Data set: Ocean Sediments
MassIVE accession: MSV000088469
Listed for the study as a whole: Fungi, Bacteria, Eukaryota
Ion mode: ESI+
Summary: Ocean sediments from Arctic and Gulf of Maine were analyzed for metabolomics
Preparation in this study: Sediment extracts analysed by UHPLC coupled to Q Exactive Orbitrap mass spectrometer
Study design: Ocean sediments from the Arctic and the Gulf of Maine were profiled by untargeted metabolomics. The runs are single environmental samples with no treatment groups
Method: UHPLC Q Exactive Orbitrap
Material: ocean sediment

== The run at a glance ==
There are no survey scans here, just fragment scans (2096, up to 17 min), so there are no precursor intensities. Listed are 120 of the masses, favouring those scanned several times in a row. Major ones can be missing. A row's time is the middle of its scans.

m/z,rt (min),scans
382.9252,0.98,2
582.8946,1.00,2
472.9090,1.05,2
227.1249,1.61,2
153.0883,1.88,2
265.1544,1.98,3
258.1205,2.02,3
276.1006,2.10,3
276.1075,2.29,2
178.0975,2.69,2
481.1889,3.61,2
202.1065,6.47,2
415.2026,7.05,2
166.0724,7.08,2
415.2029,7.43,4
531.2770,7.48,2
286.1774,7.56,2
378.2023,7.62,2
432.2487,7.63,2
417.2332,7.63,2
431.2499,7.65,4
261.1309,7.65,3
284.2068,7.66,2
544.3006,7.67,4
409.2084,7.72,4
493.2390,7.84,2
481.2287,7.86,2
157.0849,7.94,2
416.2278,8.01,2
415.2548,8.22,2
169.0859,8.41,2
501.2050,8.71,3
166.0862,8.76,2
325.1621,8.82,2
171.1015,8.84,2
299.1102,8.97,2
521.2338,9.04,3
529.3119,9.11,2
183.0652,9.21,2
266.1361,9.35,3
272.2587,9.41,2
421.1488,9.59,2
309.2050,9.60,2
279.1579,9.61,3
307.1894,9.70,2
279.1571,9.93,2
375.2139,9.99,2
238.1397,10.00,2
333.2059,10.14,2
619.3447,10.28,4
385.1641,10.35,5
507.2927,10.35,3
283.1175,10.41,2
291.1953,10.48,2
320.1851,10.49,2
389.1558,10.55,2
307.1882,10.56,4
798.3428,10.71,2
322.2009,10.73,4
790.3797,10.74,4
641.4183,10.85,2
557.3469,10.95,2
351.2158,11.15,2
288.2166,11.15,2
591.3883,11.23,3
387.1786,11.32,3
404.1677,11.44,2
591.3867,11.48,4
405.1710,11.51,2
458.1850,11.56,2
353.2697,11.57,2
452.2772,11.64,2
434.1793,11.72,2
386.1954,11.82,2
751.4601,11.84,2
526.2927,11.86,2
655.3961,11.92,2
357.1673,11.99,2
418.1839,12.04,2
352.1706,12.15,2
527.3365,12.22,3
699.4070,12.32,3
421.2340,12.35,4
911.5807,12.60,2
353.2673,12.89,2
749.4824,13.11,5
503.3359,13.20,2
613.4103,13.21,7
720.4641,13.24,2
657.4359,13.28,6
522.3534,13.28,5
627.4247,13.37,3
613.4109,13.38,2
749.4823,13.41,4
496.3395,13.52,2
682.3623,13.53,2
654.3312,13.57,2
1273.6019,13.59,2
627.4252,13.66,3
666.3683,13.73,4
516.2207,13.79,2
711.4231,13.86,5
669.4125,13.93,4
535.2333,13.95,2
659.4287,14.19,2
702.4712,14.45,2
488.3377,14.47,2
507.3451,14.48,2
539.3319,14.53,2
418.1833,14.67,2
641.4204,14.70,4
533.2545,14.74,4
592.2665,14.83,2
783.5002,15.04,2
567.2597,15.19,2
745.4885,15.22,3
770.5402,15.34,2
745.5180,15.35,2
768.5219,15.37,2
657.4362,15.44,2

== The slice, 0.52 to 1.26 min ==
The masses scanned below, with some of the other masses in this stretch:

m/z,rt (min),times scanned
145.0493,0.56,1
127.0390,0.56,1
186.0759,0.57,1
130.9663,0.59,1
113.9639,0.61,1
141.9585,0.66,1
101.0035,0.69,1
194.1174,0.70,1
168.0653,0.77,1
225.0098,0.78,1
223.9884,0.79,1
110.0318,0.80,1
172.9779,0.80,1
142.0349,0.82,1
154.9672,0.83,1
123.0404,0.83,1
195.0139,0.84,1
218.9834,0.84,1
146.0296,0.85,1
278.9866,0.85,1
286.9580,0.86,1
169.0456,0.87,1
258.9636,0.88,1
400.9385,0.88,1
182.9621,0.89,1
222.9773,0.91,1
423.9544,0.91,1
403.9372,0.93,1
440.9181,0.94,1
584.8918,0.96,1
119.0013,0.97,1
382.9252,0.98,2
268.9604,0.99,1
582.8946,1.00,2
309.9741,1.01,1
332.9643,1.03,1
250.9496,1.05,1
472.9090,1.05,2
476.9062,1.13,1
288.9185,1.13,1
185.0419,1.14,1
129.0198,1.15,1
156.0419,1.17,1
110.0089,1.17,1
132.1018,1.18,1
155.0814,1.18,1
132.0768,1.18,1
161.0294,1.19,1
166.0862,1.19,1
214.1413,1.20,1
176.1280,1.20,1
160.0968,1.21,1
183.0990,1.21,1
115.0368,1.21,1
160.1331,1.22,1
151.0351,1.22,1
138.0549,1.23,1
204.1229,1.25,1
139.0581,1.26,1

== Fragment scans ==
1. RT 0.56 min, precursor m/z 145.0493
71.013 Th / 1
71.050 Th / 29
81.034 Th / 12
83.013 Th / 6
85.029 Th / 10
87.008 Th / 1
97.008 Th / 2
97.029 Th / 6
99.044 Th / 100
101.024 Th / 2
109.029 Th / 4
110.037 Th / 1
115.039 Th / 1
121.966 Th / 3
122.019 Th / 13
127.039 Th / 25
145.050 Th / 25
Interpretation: Ion formula C6H9O4+; adduct and structure open.
Peaks:
71.050 = C4H7O+ (loss of C2H2O3)
81.034 = C5H5O+ (loss of CH2O2 + H2O)
83.013 = C4H3O2+ (loss of C2H6O2)
85.029 = C4H5O2+ (loss of C2H4O2)
97.029 = C5H5O2+ (loss of CH4O2)
99.044 = C5H7O2+ (loss of CH2O2)
109.029 = C6H5O2+ (loss of 2 H2O)
127.039 = C6H7O3+ (loss of H2O)
145.050 = C6H9O4+ (precursor)

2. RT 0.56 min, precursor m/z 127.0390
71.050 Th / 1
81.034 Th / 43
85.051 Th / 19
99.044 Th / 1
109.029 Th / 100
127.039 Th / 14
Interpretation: Ion formula C6H7O3+; adduct and structure open.
Peaks:
81.034 = C5H5O+ (loss of CH2O2)
109.029 = C6H5O2+ (loss of H2O)
127.039 = C6H7O3+ (precursor)

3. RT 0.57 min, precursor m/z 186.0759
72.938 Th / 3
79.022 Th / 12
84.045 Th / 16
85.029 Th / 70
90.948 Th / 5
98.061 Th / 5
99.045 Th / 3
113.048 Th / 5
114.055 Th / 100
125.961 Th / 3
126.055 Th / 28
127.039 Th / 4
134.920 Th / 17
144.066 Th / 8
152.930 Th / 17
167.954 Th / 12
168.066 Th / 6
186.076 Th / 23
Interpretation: Ion formula C8H12NO4+; adduct and structure open.
Peaks:
84.045 = C4H6NO+ (loss of C4H6O3)
85.029 = C4H5O2+ (loss of C4H7NO2)
98.061 = C5H8NO+ (loss of C3H4O3)
114.055 = C5H8NO2+ (loss of C3H4O2)
126.055 = C6H8NO2+ (loss of C2H4O2)
144.066 = C6H10NO3+ (loss of C2H2O)
168.066 = C8H10NO3+ (loss of H2O)
186.076 = C8H12NO4+ (precursor)

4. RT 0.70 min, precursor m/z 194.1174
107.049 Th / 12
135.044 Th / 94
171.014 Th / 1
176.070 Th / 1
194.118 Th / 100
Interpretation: Ion formula C11H16NO2+; adduct and structure open.
Peaks:
107.049 = C7H7O+ (loss of C4H9NO)
135.044 = C8H7O2+ (loss of C3H9N)
194.118 = C11H16NO2+ (precursor)

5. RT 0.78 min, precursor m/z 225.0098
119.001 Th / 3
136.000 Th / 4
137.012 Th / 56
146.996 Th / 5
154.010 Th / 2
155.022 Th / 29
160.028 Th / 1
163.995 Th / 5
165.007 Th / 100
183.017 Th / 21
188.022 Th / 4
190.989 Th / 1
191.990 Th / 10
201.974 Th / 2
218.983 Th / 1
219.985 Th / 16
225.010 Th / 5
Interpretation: Ion formula probably C7H10KN2O2S+.
Peaks:
137.012 = C4H6KN2O+ (loss of C3H4OS)
146.996 = C5H4KN2O+ (loss of C2H6OS)
155.022 = C4H8KN2O2+ (loss of C3H2S)
165.007 = C5H6KN2O2+ (loss of C2H4S)
225.010 = C7H10KN2O2S+ (precursor)

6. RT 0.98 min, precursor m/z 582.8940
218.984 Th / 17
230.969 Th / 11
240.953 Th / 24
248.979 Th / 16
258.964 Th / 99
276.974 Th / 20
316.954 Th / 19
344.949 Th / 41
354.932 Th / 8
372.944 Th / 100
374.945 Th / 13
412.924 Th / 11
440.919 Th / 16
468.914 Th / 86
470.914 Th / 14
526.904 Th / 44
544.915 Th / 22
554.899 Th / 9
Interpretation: Reads as inorganic or metal-containing ion.

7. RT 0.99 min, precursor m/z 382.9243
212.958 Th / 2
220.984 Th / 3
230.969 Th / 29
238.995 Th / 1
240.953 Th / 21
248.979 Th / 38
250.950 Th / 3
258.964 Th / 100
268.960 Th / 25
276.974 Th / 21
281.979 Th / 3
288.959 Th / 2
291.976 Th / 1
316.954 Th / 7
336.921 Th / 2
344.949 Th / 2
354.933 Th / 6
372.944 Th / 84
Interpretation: Reads as inorganic or metal-containing ion.

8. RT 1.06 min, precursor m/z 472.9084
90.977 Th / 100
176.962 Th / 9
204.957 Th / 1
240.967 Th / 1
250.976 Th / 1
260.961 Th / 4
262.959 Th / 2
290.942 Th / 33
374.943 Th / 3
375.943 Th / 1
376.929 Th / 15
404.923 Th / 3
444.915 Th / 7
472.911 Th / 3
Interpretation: Reads as inorganic or metal-containing ion.

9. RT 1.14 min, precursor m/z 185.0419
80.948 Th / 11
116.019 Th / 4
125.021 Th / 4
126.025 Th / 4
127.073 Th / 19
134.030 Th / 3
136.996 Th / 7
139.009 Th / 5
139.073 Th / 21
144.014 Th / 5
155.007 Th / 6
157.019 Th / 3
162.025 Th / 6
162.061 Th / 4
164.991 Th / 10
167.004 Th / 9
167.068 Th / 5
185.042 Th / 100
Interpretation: Ion formula probably C6H10NaO5+. This ion alone may not settle the call.

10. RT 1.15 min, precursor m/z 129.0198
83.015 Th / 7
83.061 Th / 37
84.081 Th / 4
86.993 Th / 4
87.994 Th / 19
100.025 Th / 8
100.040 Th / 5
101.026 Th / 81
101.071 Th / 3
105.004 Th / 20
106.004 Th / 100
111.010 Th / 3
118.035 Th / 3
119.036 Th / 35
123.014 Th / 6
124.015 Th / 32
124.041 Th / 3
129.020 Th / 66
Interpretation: Precursor loses CO to 101.026.

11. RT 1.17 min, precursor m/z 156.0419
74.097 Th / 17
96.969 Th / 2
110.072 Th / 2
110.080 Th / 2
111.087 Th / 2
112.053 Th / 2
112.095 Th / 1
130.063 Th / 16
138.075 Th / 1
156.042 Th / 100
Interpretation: Precursor loses CO2 to 112.053, C3H9N to 96.969.

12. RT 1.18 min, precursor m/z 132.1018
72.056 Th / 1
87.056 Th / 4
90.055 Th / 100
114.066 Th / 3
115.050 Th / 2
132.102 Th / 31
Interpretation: C6H14NO2+; most likely C6H13NO2 as [M+H]+. No structure assigned. Likely class: Carboxylic acids and derivatives.
Peaks:
90.055 = C3H8NO2+ (loss of C3H6)
132.102 = C6H14NO2+ (precursor)

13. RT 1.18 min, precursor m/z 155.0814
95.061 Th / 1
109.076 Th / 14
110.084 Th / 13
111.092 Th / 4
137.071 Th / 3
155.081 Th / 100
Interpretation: Ion formula C7H11N2O2+; adduct and structure open.
Peaks:
95.061 = C5H7N2+ (loss of C2H4O2)
109.076 = C6H9N2+ (loss of CH2O2)
111.092 = C6H11N2+ (loss of CO2)
137.071 = C7H9N2O+ (loss of H2O)
155.081 = C7H11N2O2+ (precursor)
Candidates for C7H10N2O2 [M+H]+, with the chance of each:
2-(3,5-dimethylimidazol-4-yl)acetic acid, Cc1ncn(C)c1CC(=O)O 9%
2-(2,3-dimethylimidazol-4-yl)acetic acid, Cc1ncc(CC(=O)O)n1C 3%
not listed 88%

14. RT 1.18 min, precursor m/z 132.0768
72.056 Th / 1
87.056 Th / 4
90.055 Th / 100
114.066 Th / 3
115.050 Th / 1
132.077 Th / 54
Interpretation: [M+H]+ of C4H9N3O2, probably Creatine, CN(CC(=O)O)C(=N)N.
Peaks:
90.055 = C3H8NO2+ (loss of CH2N2)
132.077 = C4H10N3O2+ (precursor)
Candidates for C4H9N3O2 [M+H]+, with the chance of each:
Creatine, CN(CC(=O)O)C(=N)N 86%
not listed 14%

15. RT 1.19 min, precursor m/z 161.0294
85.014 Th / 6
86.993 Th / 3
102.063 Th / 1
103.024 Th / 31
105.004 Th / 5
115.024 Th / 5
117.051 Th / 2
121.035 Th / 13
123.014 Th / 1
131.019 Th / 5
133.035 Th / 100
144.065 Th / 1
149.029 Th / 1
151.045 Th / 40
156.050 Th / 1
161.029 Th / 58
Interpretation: Probably not a sample metabolite as such: magnesium adduct ion, MgC4H9O5+.

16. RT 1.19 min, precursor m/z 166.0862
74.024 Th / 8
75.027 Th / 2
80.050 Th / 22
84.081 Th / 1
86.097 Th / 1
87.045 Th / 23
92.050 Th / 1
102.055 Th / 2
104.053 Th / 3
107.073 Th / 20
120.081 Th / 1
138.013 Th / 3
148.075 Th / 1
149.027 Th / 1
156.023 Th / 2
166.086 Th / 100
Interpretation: Ion formula C9H12NO2+; adduct and structure open.
Peaks:
74.024 = C2H4NO2+ (loss of C7H8)
80.050 = C5H6N+ (loss of C4H6O2)
87.045 = C4H7O2+ (loss of C5H5N)
102.055 = C4H8NO2+ (loss of C5H4)
107.073 = C7H9N+•
166.086 = C9H12NO2+ (precursor)

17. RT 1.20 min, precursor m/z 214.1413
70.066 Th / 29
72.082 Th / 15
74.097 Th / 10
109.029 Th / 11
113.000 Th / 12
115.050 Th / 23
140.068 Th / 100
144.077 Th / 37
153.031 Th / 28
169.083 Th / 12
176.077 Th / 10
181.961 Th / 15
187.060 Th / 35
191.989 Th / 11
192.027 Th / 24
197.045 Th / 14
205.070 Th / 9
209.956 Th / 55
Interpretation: Precursor loses C2H7N to 169.083. Low-mass fragments fit 144.077 C5H10N3O2+, 74.097 C4H12N+.

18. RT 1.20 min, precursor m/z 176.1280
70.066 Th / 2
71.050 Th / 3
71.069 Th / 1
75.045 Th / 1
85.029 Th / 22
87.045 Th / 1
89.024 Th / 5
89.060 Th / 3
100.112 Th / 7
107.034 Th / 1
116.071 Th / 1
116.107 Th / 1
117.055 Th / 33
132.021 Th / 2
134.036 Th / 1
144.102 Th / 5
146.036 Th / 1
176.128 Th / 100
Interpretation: Ion formula C8H18NO3+; adduct and structure open.
Peaks:
70.066 = C4H8N+ (loss of C4H10O3)
71.050 = C4H7O+ (loss of C4H11NO2)
85.029 = C4H5O2+
89.024 = C3H5O3+ (loss of C5H13N)
89.060 = C4H9O2+ (loss of C4H9NO)
100.112 = C6H14N+ (loss of C2H4O3)
117.055 = C5H9O3+ (loss of C3H9N)
144.102 = C7H14NO2+ (loss of CH4O)
176.128 = C8H18NO3+ (precursor)
Candidates for C8H18NO3 [M]+, with the chance of each:
[(2R)-2-hydroxy-4-methoxy-4-oxobutyl]-trimethylazanium, COC(=O)CC(O)C[N+](C)(C)C 10%
(3-carboxy-2-methoxypropyl)-trimethylazanium, COC(CC(=O)O)C[N+](C)(C)C 3%
not listed 87%

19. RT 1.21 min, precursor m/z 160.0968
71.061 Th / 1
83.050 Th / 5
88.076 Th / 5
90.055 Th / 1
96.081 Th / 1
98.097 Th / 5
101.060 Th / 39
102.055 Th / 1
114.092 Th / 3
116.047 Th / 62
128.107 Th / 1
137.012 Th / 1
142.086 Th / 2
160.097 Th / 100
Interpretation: Ion formula C7H14NO3+; adduct and structure open. Likely class: Fatty Acyls.
Peaks:
83.050 = C5H7O+ (loss of C2H7NO2)
88.076 = C4H10NO+ (loss of C3H4O2)
98.097 = C6H12N+ (loss of CH2O3)
101.060 = C5H9O2+ (loss of C2H5NO)
114.092 = C6H12NO+ (loss of CH2O2)
160.097 = C7H14NO3+ (precursor)

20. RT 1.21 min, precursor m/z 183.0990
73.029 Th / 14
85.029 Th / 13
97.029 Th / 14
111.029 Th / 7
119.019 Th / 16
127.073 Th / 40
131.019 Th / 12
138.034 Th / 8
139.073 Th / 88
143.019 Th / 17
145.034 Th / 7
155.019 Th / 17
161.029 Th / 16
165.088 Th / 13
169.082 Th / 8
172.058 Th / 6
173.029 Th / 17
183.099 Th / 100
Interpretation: [M+H]+ of C6H10N6O, probably 3-[(4,6-diamino-1,3,5-triazin-2-yl)amino]propanal, Nc1nc(N)nc(NCCC=O)n1. A better scan would help confirm this.
Peaks:
165.088 = C6H9N6+ (loss of H2O)
183.099 = C6H11N6O+ (precursor)
Candidates for C6H10N6O [M+H]+, with the chance of each:
3-[(4,6-diamino-1,3,5-triazin-2-yl)amino]propanal, Nc1nc(N)nc(NCCC=O)n1 72%
not listed 28%

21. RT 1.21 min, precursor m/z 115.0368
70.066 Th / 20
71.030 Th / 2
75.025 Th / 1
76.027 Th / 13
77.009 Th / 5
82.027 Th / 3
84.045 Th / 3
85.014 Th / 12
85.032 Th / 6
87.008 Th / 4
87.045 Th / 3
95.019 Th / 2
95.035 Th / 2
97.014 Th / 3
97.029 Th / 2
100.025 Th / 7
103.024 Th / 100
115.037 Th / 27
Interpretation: Probably not a sample metabolite as such: magnesium adduct ion, MgC5H8Na+.

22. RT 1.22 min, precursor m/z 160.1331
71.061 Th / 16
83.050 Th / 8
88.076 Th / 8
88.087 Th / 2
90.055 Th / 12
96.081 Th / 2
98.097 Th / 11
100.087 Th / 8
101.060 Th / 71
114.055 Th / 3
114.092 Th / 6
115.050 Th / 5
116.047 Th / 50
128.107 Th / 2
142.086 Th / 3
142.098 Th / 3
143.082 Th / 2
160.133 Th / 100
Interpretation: Ion formula C8H18NO2+; adduct and structure open.
Peaks:
83.050 = C5H7O+
88.076 = C4H10NO+ (loss of C4H8O)
90.055 = C3H8NO2+ (loss of C5H10)
98.097 = C6H12N+ (loss of C2H6O2)
101.060 = C5H9O2+ (loss of C3H9N)
114.092 = C6H12NO+ (loss of C2H6O)
160.133 = C8H18NO2+ (precursor)

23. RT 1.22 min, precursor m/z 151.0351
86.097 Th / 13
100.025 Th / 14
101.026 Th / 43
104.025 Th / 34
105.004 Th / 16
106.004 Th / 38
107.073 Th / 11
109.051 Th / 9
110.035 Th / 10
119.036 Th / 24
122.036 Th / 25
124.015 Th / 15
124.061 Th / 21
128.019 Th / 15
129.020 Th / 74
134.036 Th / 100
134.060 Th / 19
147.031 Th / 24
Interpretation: No annotation.

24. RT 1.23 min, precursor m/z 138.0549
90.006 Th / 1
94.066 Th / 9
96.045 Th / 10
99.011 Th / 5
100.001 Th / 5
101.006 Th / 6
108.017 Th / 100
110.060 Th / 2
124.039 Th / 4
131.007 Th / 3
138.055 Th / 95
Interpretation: Ion formula C7H8NO2+; adduct and structure open.

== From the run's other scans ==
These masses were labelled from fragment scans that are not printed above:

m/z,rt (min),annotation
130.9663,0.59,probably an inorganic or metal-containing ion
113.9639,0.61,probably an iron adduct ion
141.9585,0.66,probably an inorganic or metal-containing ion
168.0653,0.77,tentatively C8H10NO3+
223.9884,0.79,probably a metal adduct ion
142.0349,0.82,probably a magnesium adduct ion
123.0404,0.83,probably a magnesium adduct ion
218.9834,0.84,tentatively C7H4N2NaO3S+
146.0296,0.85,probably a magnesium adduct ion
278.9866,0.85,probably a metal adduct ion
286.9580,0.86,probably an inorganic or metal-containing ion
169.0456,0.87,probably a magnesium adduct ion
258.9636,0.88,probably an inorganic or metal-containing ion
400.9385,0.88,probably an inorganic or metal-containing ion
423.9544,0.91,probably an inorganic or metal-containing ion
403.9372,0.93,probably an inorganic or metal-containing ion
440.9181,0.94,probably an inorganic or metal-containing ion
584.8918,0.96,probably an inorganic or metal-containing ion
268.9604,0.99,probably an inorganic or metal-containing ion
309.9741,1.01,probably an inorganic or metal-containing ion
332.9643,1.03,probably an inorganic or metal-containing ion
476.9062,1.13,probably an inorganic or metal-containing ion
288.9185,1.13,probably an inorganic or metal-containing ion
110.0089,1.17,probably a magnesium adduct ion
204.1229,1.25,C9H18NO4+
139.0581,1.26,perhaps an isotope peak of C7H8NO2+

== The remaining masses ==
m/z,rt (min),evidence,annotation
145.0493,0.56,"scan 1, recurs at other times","C6H9O4+ (perhaps background, or a peak's tail)"
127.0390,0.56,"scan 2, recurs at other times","C6H7O3+ (perhaps background, or a peak's tail)"
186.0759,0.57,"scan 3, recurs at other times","C8H12NO4+ (perhaps background, or a peak's tail)"
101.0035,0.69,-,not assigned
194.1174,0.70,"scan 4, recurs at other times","C11H16NO2+ (perhaps background, or a peak's tail)"
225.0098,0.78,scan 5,tentatively C7H10KN2O2S+
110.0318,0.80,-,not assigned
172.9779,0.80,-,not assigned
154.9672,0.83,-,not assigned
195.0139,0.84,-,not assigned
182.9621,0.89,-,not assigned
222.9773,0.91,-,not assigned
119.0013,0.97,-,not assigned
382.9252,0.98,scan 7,probably an inorganic or metal-containing ion
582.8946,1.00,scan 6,probably an inorganic or metal-containing ion
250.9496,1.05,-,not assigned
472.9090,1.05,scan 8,probably an inorganic or metal-containing ion
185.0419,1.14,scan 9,tentatively C6H10NaO5+
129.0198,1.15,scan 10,not assigned
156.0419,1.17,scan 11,not assigned
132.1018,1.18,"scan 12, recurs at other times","probably C6H13NO2 [M+H]+ (perhaps background, or a peak's tail)"
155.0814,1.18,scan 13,C7H11N2O2+
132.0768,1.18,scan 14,"likely Creatine, C4H9N3O2 [M+H]+"
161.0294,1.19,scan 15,probably a magnesium adduct ion
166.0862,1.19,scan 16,C9H12NO2+
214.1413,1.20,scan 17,not assigned
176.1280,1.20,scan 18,C8H18NO3+
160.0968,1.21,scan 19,C7H14NO3+
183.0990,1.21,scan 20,"likely 3-[(4,6-diamino-1,3,5-triazin-2-yl)amino]propanal, C6H10N6O [M+H]+"
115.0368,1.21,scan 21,probably a magnesium adduct ion
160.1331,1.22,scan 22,C8H18NO2+
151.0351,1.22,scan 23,not assigned
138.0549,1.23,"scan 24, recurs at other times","probably C7H8NO2+ (perhaps background, or a peak's tail)"